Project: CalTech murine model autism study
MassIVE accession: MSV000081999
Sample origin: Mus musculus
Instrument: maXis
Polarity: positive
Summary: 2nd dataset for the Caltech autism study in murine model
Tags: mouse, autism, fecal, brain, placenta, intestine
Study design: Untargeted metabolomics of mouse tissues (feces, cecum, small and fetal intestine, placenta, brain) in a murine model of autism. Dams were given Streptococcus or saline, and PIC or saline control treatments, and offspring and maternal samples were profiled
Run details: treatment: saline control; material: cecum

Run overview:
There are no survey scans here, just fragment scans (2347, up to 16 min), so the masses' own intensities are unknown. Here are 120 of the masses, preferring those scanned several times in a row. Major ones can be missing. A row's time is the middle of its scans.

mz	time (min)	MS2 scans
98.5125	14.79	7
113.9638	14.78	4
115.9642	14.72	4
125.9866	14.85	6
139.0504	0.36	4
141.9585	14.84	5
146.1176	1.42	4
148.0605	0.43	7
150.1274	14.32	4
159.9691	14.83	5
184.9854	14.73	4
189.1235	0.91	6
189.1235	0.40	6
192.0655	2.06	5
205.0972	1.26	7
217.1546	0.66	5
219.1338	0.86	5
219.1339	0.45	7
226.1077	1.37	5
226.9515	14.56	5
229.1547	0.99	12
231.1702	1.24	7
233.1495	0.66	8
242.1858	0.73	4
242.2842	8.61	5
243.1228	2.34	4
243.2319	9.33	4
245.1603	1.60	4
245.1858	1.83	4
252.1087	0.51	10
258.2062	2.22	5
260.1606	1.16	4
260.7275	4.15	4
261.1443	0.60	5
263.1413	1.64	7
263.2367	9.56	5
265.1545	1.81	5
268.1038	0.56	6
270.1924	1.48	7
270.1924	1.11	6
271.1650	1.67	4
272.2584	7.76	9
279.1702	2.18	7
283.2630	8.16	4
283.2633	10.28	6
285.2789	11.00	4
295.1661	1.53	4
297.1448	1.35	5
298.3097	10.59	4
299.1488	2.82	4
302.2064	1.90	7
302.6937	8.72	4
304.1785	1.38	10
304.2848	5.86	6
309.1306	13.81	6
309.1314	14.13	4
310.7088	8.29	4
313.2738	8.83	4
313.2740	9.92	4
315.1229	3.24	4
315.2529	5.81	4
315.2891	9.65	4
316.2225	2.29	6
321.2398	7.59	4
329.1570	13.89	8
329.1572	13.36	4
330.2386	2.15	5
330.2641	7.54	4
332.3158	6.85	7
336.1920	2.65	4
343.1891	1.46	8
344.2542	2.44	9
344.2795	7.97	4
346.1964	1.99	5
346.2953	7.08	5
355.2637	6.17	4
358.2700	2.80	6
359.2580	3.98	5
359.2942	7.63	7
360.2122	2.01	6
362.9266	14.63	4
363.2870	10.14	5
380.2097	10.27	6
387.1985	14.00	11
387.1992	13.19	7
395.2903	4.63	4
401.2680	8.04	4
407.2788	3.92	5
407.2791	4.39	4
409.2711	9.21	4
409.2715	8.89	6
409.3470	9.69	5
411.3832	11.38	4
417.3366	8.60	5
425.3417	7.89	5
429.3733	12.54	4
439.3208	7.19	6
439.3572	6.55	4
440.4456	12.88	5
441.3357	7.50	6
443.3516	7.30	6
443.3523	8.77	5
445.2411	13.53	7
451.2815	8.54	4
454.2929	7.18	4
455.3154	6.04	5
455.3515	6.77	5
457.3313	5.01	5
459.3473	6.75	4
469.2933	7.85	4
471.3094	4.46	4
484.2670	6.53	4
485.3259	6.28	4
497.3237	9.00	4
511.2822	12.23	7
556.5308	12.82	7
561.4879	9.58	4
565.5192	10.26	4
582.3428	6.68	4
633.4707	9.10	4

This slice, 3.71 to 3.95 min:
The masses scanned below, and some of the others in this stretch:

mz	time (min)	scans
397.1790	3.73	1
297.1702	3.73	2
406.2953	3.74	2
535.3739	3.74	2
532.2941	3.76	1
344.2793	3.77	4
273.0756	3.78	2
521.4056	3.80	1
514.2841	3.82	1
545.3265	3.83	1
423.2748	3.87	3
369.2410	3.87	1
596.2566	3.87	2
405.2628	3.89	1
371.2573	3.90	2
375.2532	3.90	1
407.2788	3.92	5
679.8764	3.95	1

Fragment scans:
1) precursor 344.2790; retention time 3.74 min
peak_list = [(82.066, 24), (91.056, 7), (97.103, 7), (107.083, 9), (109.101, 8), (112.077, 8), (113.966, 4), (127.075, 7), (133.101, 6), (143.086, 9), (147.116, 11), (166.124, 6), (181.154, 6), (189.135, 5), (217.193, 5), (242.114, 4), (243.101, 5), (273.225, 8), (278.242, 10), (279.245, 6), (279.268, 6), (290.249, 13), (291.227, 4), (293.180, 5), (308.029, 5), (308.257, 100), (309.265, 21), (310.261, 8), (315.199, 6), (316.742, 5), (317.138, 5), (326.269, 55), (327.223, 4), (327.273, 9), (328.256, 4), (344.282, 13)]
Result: Ion formula C19H38NO4+; adduct and structure open. A better scan would help confirm this.
Assigned peaks:
  82.066 = C5H8N+
  109.101 = C8H13+
  127.075 = C7H11O2+
  133.101 = C10H13+
  143.086 = C11H11+
  290.249 = C19H32NO+
  326.269 = C19H36NO3+
  344.282 = C19H38NO4+ (precursor)

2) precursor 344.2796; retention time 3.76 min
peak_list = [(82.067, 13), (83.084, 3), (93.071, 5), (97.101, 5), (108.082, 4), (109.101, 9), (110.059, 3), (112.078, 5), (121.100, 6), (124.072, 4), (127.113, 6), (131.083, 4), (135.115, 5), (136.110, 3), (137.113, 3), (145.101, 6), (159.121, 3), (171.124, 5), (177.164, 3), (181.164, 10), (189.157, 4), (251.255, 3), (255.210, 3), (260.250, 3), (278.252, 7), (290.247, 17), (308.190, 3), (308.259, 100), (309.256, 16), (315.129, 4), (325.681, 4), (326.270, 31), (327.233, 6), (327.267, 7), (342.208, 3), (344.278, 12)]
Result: Ion formula C19H38NO4+; adduct and structure open. A better scan would help confirm this.
Assigned peaks:
  93.071 = C7H9+
  97.101 = C7H13+
  108.082 = C7H10N+
  109.101 = C8H13+
  145.101 = C11H13+
  290.247 = C19H32NO+
  308.259 = C19H34NO2+
  326.270 = C19H36NO3+
  344.278 = C19H38NO4+ (precursor)

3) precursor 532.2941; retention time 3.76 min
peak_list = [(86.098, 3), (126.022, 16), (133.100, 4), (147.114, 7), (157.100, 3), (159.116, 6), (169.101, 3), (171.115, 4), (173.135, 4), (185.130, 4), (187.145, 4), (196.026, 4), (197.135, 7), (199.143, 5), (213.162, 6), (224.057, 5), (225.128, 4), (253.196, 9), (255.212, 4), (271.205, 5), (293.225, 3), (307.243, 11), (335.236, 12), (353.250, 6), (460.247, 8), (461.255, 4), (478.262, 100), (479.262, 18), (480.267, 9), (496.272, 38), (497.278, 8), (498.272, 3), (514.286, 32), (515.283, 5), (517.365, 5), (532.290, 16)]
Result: Tentatively CC(CC(O)C(=O)NCCS(=O)(=O)O)C1CCC2C3C(O)CC4CC(O)CCC4(C)C3CC(O)C12C or a related isomer (C26H45NO8S, [M+H]+).
Assigned peaks:
  126.022 = C2H8NO3S+
  133.100 = C10H13+
  159.116 = C12H15+
  197.135 = C12H21S+
  225.128 = C16H17O+
  253.196 = C19H25+
  271.205 = C19H27O+
  307.243 = C23H31+
  335.236 = C24H31O+
  353.250 = C21H37O2S+
  478.262 = C26H40NO5S+
  496.272 = C26H42NO6S+
  532.290 = C26H46NO8S+ (precursor)
Structure candidates for C26H45NO8S [M+H]+, most likely first:
  CC(CC(O)C(=O)NCCS(=O)(=O)O)C1CCC2C3C(O)CC4CC(O)CCC4(C)C3CC(O)C12C (16%)
  CC(CC(O)C(=O)NCCS(=O)(=O)O)C1CC(O)C2C3C(O)CC4CC(O)CCC4(C)C3CCC12C (3%)
  something else (81%)

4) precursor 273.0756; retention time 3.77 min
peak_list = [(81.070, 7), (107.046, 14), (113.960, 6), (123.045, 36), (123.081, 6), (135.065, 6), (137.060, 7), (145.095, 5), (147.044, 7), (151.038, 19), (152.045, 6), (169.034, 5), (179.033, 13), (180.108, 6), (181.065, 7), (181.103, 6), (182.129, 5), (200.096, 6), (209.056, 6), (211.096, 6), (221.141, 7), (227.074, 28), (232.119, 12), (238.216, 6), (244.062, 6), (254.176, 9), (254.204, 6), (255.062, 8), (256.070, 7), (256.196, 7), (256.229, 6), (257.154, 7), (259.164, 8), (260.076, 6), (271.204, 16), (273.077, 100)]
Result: Small ions: 137.060 C8H9O2+, 123.081 C8H11O+.

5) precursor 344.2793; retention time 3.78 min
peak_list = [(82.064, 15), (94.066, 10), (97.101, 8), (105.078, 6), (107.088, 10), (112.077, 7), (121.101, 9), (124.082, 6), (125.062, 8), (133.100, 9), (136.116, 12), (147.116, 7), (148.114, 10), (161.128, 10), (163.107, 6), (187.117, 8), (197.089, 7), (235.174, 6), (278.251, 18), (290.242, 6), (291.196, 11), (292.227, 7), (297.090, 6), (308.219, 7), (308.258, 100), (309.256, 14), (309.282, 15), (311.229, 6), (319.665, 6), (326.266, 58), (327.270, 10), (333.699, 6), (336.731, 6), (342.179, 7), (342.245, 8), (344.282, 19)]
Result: Ion formula C19H38NO4+; adduct and structure open.

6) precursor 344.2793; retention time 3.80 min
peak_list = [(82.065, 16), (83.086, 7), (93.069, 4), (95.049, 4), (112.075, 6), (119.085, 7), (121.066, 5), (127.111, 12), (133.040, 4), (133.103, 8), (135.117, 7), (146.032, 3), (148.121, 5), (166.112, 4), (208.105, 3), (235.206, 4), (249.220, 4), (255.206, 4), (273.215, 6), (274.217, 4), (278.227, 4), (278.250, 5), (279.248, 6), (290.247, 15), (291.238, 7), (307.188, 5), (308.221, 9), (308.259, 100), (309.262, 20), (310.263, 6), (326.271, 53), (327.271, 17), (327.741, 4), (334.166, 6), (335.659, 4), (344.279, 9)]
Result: Ion formula C19H38NO4+; adduct and structure open. A better scan would help confirm this.
Assigned peaks:
  82.065 = C5H8N+
  83.086 = C6H11+
  95.049 = C6H7O+
  112.075 = C6H10NO+
  119.085 = C9H11+
  127.111 = C8H15O+
  135.117 = C10H15+
  235.206 = C16H27O+
  274.217 = C18H28NO+
  290.247 = C19H32NO+
  308.259 = C19H34NO2+
  344.279 = C19H38NO4+ (precursor)

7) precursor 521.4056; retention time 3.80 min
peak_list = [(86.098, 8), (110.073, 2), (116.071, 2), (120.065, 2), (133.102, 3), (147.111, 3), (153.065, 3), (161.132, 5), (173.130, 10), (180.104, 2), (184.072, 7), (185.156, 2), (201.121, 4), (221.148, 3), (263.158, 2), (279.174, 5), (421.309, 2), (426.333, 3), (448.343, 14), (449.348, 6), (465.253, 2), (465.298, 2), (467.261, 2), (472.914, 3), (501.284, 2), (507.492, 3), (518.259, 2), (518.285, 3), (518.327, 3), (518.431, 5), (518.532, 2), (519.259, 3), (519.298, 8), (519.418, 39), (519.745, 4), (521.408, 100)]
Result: Small ions: 161.132 C12H17+, 120.065 C4H10NO3+, 116.071 C5H10NO2+.

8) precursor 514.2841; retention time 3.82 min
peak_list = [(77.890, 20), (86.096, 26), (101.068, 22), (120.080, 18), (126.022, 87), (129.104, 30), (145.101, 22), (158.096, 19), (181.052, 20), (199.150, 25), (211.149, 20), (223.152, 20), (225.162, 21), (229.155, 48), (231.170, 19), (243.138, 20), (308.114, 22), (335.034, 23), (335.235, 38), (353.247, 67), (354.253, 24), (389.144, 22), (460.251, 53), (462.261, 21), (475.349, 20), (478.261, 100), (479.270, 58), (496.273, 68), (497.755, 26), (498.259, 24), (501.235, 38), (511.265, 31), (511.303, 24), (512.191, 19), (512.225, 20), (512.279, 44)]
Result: Ion formula C26H44NO7S+; adduct and structure open.

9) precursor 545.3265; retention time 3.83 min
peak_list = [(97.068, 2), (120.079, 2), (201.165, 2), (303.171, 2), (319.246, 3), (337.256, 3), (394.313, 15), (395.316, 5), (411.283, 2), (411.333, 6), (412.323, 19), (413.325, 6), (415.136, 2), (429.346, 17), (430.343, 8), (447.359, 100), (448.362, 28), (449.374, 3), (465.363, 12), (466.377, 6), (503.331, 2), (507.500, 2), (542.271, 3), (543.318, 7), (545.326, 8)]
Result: Likely formula C27H48N2O7S ([M+H]+, ion C27H49N2O7S+). Likely class: Steroids and steroid derivatives.
Assigned peaks:
  394.313 = C24H44NOS+
  412.323 = C24H46NO2S+
  447.359 = C27H47N2O3+
  545.326 = C27H49N2O7S+ (precursor)
Structure candidates for C27H48N2O7S [M+H]+, most likely first:
  CC(CCC(=O)NCCCN)C1CCC2C3C(O)CC4CC(OS(=O)(=O)O)CCC4(C)C3CC(O)C12C (in silico) (17%)
  CC(CCC(=O)NCCCN)C1CCC2C3C(OS(=O)(=O)O)CC4CC(O)CCC4(C)C3CC(O)C12C (in silico) (4%)
  something else (79%)

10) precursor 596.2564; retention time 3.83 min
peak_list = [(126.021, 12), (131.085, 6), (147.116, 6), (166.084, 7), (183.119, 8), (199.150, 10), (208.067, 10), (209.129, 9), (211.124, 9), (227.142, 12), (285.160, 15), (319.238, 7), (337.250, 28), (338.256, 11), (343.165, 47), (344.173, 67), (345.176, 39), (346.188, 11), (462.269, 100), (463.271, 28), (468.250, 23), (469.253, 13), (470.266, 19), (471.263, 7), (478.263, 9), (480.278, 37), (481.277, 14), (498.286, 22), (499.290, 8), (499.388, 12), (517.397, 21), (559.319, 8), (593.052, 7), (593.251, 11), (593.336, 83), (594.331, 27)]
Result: Tentatively 3-Sulfocholyltaurine, CC(CCC(=O)NCCS(=O)(=O)O)C1CCC2C3C(O)CC4CC(OS(=O)(=O)O)CCC4(C)C3CC(O)C12C or a related isomer (C26H45NO10S2, [M+H]+).

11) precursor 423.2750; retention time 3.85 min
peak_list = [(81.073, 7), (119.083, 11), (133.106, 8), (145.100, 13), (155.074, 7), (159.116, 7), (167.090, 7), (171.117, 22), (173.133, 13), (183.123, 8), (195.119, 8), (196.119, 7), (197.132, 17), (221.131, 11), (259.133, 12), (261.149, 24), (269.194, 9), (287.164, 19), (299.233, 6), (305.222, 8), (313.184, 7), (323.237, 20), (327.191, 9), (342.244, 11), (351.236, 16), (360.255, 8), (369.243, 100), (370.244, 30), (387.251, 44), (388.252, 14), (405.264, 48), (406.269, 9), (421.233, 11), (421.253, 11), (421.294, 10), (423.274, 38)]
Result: Likely formula C24H38O6 ([M+H]+, ion C24H39O6+).
Assigned peaks:
  171.117 = C13H15+
  173.133 = C13H17+
  197.132 = C15H17+
  261.149 = C16H21O3+
  323.237 = C23H31O+
  369.243 = C24H33O3+
  405.264 = C24H37O5+
  423.274 = C24H39O6+ (precursor)
Structure candidates for C24H38O6 [M+H]+, most likely first:
  CC(CCC(=O)O)C1CCC2C3C(O)CC4CC(O)CCC4(C)C3C(=O)C(O)C12C (26%)
  CC(CCC(=O)O)C1CCC2C3C(O)CC4CC(O)CCC4(C)C3CC(=O)OC12C (5%)
  something else (69%)

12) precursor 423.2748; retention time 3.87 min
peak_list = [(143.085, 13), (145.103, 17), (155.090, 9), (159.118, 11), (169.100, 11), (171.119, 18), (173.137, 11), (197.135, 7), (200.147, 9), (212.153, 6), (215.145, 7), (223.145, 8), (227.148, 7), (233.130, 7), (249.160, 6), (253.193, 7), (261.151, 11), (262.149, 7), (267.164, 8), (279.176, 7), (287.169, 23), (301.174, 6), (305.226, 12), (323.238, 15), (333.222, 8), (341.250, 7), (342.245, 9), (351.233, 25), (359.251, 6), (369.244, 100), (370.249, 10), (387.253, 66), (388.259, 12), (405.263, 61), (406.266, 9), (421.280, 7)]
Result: Likely formula C24H38O6 ([M+H]+, ion C24H39O6+). Likely class: Steroids and steroid derivatives.
Assigned peaks:
  143.085 = C11H11+
  159.118 = C12H15+
  169.100 = C13H13+
  305.226 = C23H29+
  323.238 = C23H31O+
  333.222 = C24H29O+
  369.244 = C24H33O3+
  387.253 = C24H35O4+
  405.263 = C24H37O5+
Structure candidates for C24H38O6 [M+H]+, most likely first:
  CC(CCC(=O)O)C1CCC2C3C(O)CC4CC(O)CCC4(C)C3C(=O)C(O)C12C (26%)
  CC(CCC(=O)O)C1CCC2C3C(O)CC4CC(O)CCC4(C)C3CC(=O)OC12C (5%)
  something else (69%)

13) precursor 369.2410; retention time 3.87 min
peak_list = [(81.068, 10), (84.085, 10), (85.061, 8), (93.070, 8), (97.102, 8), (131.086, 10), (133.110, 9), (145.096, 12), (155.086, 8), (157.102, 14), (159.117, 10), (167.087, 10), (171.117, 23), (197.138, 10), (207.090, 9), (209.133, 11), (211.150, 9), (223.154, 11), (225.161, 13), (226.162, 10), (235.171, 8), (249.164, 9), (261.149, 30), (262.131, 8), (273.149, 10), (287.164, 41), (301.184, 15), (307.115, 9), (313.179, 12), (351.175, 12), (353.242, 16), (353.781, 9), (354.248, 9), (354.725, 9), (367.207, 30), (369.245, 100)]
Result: Neutral losses: C4H8 to 313.179. Small ions: 171.117 C13H15+, 159.117 C12H15+, 155.086 C12H11+, 131.086 C10H11+, 97.102 C7H13+, 93.070 C7H9+.

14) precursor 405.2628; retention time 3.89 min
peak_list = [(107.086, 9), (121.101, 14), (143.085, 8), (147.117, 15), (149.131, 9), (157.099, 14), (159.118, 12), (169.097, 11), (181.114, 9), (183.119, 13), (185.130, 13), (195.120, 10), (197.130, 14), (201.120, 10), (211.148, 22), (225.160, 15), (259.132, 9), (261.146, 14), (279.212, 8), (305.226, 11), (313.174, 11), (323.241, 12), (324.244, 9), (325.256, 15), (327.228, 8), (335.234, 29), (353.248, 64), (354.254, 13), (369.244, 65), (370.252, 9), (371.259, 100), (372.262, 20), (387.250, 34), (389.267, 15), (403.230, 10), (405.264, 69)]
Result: Ion formula C24H37O5+; adduct and structure open.

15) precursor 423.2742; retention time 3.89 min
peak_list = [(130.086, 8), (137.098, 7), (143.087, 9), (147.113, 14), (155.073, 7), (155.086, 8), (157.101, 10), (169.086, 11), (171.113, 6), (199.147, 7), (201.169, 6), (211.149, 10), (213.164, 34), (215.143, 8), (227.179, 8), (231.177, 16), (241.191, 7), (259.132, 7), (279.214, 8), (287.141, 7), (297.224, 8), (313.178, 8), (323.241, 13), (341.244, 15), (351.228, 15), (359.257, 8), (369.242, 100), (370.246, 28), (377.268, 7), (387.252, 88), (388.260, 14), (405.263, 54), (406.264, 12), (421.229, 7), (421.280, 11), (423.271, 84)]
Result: Neutral losses: 2 H2O to 387.252, 3 H2O to 369.242. Ranked ion formulas (unconfirmed): C24H39O6+ 0.94. Under C24H39O6+: fragments: 405.263 C24H37O5+, 387.252 C24H35O4+, 377.268 C23H37O4+, 369.242 C24H33O3+, 359.257 C23H35O3+, 227.179 C17H23+, 215.143 C15H19O+, 213.164 C16H21+, 211.149 C16H19+, 169.086 C9H13O3+, 157.101 C12H13+, 155.086 C12H11+.

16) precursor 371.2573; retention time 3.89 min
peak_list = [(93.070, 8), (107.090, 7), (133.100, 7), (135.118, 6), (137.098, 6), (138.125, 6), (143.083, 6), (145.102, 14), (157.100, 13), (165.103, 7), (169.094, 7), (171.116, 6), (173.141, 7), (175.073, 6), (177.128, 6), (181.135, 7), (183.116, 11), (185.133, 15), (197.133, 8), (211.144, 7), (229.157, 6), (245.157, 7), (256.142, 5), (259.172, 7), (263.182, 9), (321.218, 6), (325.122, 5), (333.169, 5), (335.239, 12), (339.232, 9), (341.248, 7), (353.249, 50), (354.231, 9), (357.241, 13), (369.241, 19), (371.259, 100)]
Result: Ion formula C24H35O3+; adduct and structure open.

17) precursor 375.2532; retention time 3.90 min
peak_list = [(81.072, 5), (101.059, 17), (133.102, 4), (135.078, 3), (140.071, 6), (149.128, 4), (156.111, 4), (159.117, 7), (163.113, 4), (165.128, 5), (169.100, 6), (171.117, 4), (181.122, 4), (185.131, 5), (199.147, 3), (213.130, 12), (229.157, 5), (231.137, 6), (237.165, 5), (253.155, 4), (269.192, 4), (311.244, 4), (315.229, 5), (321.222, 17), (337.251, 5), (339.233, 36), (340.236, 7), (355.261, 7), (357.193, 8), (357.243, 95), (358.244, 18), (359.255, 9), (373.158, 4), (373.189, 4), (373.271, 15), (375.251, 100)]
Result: Likely formula C23H34O4 ([M+H]+, ion C23H35O4+).
Assigned peaks:
  159.117 = C12H15+
  163.113 = C11H15O+
  165.128 = C11H17O+
  169.100 = C13H13+
  171.117 = C13H15+
  181.122 = C11H17O2+
  321.222 = C23H29O+
  339.233 = C23H31O2+
  357.243 = C23H33O3+
  375.251 = C23H35O4+ (precursor)
Structure candidates for C23H34O4 [M+H]+, most likely first:
  Digitoxigenin, CC12CCC(O)CC1CCC1C2CCC2(C)C(C3=CC(=O)OC3)CCC12O (7%)
  CC12CCCCC1CC(O)C1C2CCC2(C)C(C3=CC(=O)OC3)CCC12O (4%)
  CC12CCC3C(CCC4C(O)CCC(O)C43C)C1CCC2C1=CC(=O)OC1 (3%)
  something else (86%)

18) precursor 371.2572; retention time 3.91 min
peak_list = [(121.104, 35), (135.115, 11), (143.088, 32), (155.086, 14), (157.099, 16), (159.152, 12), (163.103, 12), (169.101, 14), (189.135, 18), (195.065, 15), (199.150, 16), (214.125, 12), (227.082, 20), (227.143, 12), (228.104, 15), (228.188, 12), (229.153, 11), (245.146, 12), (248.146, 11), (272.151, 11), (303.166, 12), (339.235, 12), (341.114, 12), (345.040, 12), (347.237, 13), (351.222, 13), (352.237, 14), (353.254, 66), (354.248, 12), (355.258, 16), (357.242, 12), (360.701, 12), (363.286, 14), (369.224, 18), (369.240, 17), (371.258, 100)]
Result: Best ion formula, uncertain: C24H35O3+. Some main peaks are unassigned, so the spectrum may be mixed.

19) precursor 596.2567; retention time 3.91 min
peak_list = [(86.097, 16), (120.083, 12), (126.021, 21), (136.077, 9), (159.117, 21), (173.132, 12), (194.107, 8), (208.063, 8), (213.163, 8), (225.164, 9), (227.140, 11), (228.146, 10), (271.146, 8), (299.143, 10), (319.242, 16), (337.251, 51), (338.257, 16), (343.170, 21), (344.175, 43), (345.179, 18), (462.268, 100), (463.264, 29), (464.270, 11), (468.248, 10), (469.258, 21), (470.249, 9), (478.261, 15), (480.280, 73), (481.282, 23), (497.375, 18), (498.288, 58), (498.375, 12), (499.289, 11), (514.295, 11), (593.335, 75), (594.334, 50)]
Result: Best ion formula, uncertain: C26H46NO10S2+. A better scan would help confirm this.

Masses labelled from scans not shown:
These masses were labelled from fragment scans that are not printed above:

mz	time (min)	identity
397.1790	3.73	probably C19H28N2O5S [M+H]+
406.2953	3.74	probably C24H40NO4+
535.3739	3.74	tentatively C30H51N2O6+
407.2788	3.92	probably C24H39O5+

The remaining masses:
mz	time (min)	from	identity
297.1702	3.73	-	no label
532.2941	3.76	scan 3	tentatively CC(CC(O)C(=O)NCCS(=O)(=O)O)C1CCC2C3C(O)CC4CC(O)CCC4(C)C3CC(O)C12C or an isomer, C26H45NO8S [M+H]+
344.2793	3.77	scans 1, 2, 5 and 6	probably C19H38NO4+
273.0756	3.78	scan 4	no label
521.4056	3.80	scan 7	no label
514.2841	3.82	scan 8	probably C26H44NO7S+
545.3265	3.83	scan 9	probably C27H48N2O7S [M+H]+
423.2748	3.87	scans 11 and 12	probably C24H38O6 [M+H]+
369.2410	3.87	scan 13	no label
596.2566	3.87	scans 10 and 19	tentatively 3-Sulfocholyltaurine or an isomer, C26H45NO10S2 [M+H]+
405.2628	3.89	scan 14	probably C24H37O5+
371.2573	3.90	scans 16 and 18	probably C24H35O3+
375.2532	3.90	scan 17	probably C23H34O4 [M+H]+
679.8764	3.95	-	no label